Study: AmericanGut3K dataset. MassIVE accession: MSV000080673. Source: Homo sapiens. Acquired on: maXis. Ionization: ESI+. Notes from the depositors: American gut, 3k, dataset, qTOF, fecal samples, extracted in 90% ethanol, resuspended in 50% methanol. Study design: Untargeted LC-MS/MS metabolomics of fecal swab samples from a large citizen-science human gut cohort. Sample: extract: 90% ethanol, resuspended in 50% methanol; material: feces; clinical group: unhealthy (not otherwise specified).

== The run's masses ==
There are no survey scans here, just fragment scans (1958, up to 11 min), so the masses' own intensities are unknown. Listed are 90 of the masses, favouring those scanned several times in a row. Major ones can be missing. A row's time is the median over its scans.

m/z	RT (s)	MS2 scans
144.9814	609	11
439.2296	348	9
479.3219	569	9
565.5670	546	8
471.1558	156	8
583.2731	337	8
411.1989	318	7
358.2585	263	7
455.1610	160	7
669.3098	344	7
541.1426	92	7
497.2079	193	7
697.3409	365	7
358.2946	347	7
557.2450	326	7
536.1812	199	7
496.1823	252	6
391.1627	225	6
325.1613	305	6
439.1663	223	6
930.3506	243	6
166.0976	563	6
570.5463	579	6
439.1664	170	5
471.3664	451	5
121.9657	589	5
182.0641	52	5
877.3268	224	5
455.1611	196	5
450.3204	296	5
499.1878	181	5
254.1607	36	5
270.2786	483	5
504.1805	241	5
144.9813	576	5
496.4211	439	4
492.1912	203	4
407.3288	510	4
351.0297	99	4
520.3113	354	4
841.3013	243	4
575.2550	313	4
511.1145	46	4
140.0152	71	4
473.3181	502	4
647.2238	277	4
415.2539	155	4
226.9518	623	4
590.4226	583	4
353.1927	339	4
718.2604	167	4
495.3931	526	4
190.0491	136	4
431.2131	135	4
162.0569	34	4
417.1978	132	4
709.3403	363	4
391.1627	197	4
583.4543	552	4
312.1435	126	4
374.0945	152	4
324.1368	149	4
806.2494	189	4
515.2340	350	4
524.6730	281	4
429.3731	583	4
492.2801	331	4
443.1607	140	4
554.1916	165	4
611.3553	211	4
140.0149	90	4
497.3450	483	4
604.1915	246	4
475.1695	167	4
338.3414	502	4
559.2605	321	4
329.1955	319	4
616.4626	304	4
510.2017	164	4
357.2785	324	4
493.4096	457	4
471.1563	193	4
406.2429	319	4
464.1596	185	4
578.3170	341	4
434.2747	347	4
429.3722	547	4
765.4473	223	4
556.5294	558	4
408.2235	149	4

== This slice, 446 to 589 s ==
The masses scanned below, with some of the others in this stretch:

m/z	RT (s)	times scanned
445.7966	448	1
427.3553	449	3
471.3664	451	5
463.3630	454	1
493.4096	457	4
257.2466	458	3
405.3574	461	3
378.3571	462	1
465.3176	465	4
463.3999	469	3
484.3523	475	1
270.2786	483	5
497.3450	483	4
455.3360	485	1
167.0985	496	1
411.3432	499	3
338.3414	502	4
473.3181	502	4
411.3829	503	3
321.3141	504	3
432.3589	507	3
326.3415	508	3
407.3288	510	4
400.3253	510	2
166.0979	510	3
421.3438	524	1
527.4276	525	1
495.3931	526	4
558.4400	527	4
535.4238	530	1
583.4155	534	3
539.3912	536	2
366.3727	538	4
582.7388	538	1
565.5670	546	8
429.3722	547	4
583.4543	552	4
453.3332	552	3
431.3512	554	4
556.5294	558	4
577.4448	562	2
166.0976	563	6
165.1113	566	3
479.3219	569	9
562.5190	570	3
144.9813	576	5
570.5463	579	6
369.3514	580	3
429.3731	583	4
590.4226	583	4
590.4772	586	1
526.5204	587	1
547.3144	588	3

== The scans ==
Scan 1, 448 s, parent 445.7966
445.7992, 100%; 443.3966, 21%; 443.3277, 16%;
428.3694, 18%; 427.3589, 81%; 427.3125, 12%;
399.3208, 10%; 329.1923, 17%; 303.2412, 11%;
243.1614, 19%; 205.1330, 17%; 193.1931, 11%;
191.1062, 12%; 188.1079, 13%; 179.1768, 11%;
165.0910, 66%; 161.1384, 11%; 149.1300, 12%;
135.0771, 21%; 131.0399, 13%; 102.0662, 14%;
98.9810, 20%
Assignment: Fragments with one fitting formula: 161.1384 C6H17N4O+.

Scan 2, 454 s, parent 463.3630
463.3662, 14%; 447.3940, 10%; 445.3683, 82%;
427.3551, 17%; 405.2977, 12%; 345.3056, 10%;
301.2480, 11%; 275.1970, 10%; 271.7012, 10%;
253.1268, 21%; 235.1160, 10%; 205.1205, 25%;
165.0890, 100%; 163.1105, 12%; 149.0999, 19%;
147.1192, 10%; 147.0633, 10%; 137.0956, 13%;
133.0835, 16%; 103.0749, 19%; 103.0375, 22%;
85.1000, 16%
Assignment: Fragments with one fitting formula: 85.1000 C6H13+.

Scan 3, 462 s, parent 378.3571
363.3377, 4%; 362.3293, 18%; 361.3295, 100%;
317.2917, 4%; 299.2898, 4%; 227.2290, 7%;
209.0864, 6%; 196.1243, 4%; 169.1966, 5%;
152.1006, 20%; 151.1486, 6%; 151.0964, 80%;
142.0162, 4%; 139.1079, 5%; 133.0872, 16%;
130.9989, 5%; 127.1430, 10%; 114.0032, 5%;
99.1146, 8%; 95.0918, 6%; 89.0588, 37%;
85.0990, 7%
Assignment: Tentatively 2-[2-(2-pentadecoxyethoxy)ethoxy]ethanol, CCCCCCCCCCCCCCCOCCOCCOCCO or a related isomer (C21H44O4, [M+NH4]+). This scan alone may not settle the call.
Fragment ions: 361.3295: C21H45O4+ (loss of NH3); 151.1486: C11H19+; 151.0964: C6H15O4+

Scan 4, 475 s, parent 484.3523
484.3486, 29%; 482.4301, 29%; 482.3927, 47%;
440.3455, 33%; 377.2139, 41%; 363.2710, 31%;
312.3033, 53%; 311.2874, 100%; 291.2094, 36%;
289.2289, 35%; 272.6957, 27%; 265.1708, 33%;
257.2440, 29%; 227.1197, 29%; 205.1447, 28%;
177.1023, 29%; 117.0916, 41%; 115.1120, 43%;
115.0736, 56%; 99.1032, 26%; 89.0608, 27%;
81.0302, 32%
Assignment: Fragments with one fitting formula: 117.0916 C6H13O2+, 115.1120 C7H15O+.

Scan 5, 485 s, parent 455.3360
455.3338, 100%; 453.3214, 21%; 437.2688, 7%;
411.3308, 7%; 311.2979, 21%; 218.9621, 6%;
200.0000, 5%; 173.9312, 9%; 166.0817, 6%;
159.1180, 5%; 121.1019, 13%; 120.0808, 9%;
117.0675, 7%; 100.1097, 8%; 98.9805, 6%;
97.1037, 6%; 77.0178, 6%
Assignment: Fragments with one fitting formula: 121.1019 C9H13+, 120.0808 C8H10N+.

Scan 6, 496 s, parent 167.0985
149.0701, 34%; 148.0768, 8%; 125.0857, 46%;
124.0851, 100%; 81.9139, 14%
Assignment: Likely formula C6H13N3O ([M+Na]+, ion C6H13N3NaO+). The selected precursor is its M+1 isotope peak.

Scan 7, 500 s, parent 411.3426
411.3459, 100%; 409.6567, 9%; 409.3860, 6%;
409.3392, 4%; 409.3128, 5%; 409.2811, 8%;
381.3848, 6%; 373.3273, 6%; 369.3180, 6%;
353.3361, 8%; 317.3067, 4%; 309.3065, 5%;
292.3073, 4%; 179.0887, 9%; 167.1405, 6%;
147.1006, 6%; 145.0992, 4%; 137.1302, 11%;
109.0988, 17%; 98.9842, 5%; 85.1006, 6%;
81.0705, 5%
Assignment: Fragments with one fitting formula: 85.1006 C6H13+, 81.0705 C6H9+.

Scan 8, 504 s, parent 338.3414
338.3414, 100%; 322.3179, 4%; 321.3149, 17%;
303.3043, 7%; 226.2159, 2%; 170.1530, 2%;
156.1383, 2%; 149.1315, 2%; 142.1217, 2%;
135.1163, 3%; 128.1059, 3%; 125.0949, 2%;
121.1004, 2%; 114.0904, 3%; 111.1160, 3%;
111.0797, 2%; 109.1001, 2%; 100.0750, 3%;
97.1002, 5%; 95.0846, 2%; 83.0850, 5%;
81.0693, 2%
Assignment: Lipid FA 22:1 amide (C22H43NO, [M+H]+), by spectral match. Compound class: fatty acid amide.
Fragment ions: 338.3414: C22H44NO+ precursor; 321.3149: C22H41O+ (loss of NH3); 303.3043: C22H39+ (loss of H2O + NH3); 226.2159: C14H28NO+; 170.1530: C10H20NO+; 156.1383: C9H18NO+; 149.1315: C11H17+; 142.1217: C8H16NO+; 135.1163: C10H15+; 128.1059: C7H14NO+; 125.0949: C8H13O+; 121.1004: C9H13+; 114.0904: C6H12NO+; 111.1160: C8H15+; 111.0797: C7H11O+; 109.1001: C8H13+; 100.0750: C5H10NO+; 97.1002: C7H13+; 95.0846: C7H11+; 83.0850: C6H11+; 81.0693: C6H9+

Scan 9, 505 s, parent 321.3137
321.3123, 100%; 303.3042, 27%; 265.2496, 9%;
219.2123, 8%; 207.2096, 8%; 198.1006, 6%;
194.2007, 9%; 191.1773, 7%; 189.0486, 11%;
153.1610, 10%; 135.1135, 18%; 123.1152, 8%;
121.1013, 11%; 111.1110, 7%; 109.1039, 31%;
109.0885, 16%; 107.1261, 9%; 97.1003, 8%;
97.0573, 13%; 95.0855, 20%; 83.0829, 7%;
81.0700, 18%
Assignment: Appears at about the same time as scan 8, and together they fit one molecule, C22H43NO, as [M+H]+ there and [M+H-NH3]+ here. That would make the ion C22H41O+.

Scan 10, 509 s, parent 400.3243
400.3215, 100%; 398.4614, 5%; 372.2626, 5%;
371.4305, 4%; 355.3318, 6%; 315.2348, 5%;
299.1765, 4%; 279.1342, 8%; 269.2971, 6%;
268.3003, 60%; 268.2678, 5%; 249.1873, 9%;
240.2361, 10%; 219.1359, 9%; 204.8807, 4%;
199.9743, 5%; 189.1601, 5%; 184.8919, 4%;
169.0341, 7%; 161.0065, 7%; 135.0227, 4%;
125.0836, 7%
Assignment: Candidate ion formulas, none certain: C23H46NO2S+, score 0.12.

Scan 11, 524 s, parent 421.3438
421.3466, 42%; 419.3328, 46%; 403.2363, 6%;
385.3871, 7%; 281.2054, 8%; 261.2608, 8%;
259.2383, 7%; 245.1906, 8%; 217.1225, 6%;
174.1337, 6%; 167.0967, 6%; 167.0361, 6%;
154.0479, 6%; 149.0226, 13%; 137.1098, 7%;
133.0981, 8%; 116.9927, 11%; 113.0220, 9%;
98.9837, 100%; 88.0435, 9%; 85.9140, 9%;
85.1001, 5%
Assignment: Tentative composition C28H46NaO+. This ion alone may not settle the call.
Fragment ions: 421.3466: C28H46NaO+ precursor; 245.1906: C17H25O+; 85.1001: C6H13+

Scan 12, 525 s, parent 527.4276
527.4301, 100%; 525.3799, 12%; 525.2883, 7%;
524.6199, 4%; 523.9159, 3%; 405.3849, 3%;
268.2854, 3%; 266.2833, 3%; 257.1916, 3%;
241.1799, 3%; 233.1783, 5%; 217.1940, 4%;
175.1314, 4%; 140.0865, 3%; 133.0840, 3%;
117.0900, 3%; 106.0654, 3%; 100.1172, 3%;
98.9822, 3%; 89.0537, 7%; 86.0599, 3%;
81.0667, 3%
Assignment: Fragments with one fitting formula: 106.0654 C7H8N+, 86.0599 C4H8NO+.

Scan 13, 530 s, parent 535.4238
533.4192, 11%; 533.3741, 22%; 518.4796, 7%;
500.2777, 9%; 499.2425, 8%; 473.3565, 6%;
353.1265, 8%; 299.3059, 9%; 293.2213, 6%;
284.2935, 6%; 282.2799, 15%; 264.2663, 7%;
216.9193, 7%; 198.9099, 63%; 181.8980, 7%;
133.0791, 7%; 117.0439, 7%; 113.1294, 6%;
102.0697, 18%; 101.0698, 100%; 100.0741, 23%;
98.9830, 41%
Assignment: Tentatively N-[2-(5-hydroxy-1H-indol-3-yl)ethyl]tricosanamide, CCCCCCCCCCCCCCCCCCCCCCC(=O)NCCc1c[nH]c2ccc(O)cc12 or a related isomer (C33H56N2O2, [M+Na]+). This ion alone may not settle the call.
Fragment ions: 299.3059: C18H39N2O+; 293.2213: C17H29N2O2+; 284.2935: C18H38NO+; 282.2799: C18H36NO+; 117.0439: C7H5N2+; 101.0698: C4H9N2O+

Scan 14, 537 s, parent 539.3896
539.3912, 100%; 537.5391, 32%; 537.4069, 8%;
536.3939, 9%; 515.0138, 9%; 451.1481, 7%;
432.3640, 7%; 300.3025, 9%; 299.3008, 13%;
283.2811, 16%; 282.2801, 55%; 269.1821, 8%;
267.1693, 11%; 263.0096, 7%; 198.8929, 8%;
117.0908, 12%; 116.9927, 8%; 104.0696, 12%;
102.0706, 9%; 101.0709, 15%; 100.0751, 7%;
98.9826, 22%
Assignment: Fragments with one fitting formula: 104.0696 C4H10NO2+, 101.0709 C4H9N2O+.

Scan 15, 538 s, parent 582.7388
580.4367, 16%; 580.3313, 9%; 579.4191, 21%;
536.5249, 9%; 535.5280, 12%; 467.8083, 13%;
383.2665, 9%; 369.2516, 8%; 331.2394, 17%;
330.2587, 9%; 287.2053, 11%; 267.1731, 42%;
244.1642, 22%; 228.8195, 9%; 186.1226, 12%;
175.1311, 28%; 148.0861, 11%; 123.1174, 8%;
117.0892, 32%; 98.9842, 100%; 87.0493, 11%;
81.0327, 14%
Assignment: Fragments with one fitting formula: 148.0861 C8H10N3+, 123.1174 C9H15+.

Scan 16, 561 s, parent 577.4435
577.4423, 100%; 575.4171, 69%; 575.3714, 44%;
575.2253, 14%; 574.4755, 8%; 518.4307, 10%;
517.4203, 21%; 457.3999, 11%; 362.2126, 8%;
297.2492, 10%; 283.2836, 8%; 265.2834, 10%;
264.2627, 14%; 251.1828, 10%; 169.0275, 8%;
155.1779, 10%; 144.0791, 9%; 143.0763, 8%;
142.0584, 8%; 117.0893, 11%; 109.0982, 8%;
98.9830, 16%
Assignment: Tentative composition C35H61O6+. This scan alone may not settle the call. Some main peaks are unassigned, so the spectrum may be mixed.

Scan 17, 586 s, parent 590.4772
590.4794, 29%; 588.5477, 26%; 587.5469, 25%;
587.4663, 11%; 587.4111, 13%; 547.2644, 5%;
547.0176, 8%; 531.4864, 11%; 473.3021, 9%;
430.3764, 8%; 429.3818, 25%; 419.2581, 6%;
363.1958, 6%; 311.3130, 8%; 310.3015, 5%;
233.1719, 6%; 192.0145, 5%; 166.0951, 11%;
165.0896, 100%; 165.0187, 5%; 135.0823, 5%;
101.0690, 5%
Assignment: Tentative composition C36H64NO5+.

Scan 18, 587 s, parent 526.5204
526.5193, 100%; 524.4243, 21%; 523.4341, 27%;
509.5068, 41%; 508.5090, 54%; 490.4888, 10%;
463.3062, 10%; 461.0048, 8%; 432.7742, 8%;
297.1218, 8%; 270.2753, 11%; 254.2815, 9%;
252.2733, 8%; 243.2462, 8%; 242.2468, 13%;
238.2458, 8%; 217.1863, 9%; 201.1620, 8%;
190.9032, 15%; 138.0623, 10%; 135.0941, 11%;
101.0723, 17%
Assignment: Tentative composition C33H68NO3+.

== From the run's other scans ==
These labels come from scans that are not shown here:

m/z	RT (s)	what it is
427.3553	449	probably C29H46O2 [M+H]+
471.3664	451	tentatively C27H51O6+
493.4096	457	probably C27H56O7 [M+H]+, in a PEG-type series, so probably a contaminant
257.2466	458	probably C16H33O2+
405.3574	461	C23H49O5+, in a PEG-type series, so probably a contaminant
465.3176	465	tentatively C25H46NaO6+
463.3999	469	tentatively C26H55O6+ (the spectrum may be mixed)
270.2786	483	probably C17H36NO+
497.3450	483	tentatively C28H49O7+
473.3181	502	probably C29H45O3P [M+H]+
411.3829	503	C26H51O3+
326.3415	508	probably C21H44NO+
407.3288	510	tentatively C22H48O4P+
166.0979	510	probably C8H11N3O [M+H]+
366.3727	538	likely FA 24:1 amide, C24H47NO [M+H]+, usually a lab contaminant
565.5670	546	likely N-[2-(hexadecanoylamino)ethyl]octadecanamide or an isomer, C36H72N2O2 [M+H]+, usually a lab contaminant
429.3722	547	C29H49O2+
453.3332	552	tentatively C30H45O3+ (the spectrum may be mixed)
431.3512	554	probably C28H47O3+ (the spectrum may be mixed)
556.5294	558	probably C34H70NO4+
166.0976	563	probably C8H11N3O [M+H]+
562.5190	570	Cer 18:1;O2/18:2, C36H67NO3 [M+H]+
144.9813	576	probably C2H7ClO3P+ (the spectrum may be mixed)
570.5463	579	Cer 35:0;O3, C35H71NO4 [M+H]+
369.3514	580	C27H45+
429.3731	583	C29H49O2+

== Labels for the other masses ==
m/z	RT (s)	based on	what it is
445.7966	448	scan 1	unlabelled
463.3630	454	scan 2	unlabelled
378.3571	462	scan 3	tentatively 2-[2-(2-pentadecoxyethoxy)ethoxy]ethanol or an isomer, C21H44O4 [M+NH4]+, usually a lab contaminant
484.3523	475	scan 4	unlabelled
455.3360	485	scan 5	unlabelled
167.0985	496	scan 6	perhaps an isotope peak of C6H13N3NaO+
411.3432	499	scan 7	unlabelled
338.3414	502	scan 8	putatively FA 22:1 amide, C22H43NO [M+H]+, usually a lab contaminant
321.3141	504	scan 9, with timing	probably [M+H-NH3]+ of the molecule that gives 338.3414 (putatively FA 22:1 amide), usually a lab contaminant
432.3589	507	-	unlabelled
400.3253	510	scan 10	unlabelled
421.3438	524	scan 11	tentatively C28H46NaO+
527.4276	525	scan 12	unlabelled
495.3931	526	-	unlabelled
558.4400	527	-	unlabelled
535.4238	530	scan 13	tentatively N-[2-(5-hydroxy-1H-indol-3-yl)ethyl]tricosanamide or an isomer, C33H56N2O2 [M+Na]+
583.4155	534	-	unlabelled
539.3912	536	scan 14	unlabelled
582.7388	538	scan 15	unlabelled
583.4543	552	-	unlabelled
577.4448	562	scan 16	tentatively C35H61O6+ (the spectrum may be mixed)
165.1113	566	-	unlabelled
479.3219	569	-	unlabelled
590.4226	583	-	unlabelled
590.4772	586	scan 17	tentatively C36H64NO5+
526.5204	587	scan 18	tentatively C33H68NO3+
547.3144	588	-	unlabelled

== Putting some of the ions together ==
- At 502 s, 2 masses probably come from one molecule, putatively FA 22:1 amide (C22H43NO), usually a lab contaminant: 338.3414 [M+H]+ and 321.3141 [M+H-NH3]+.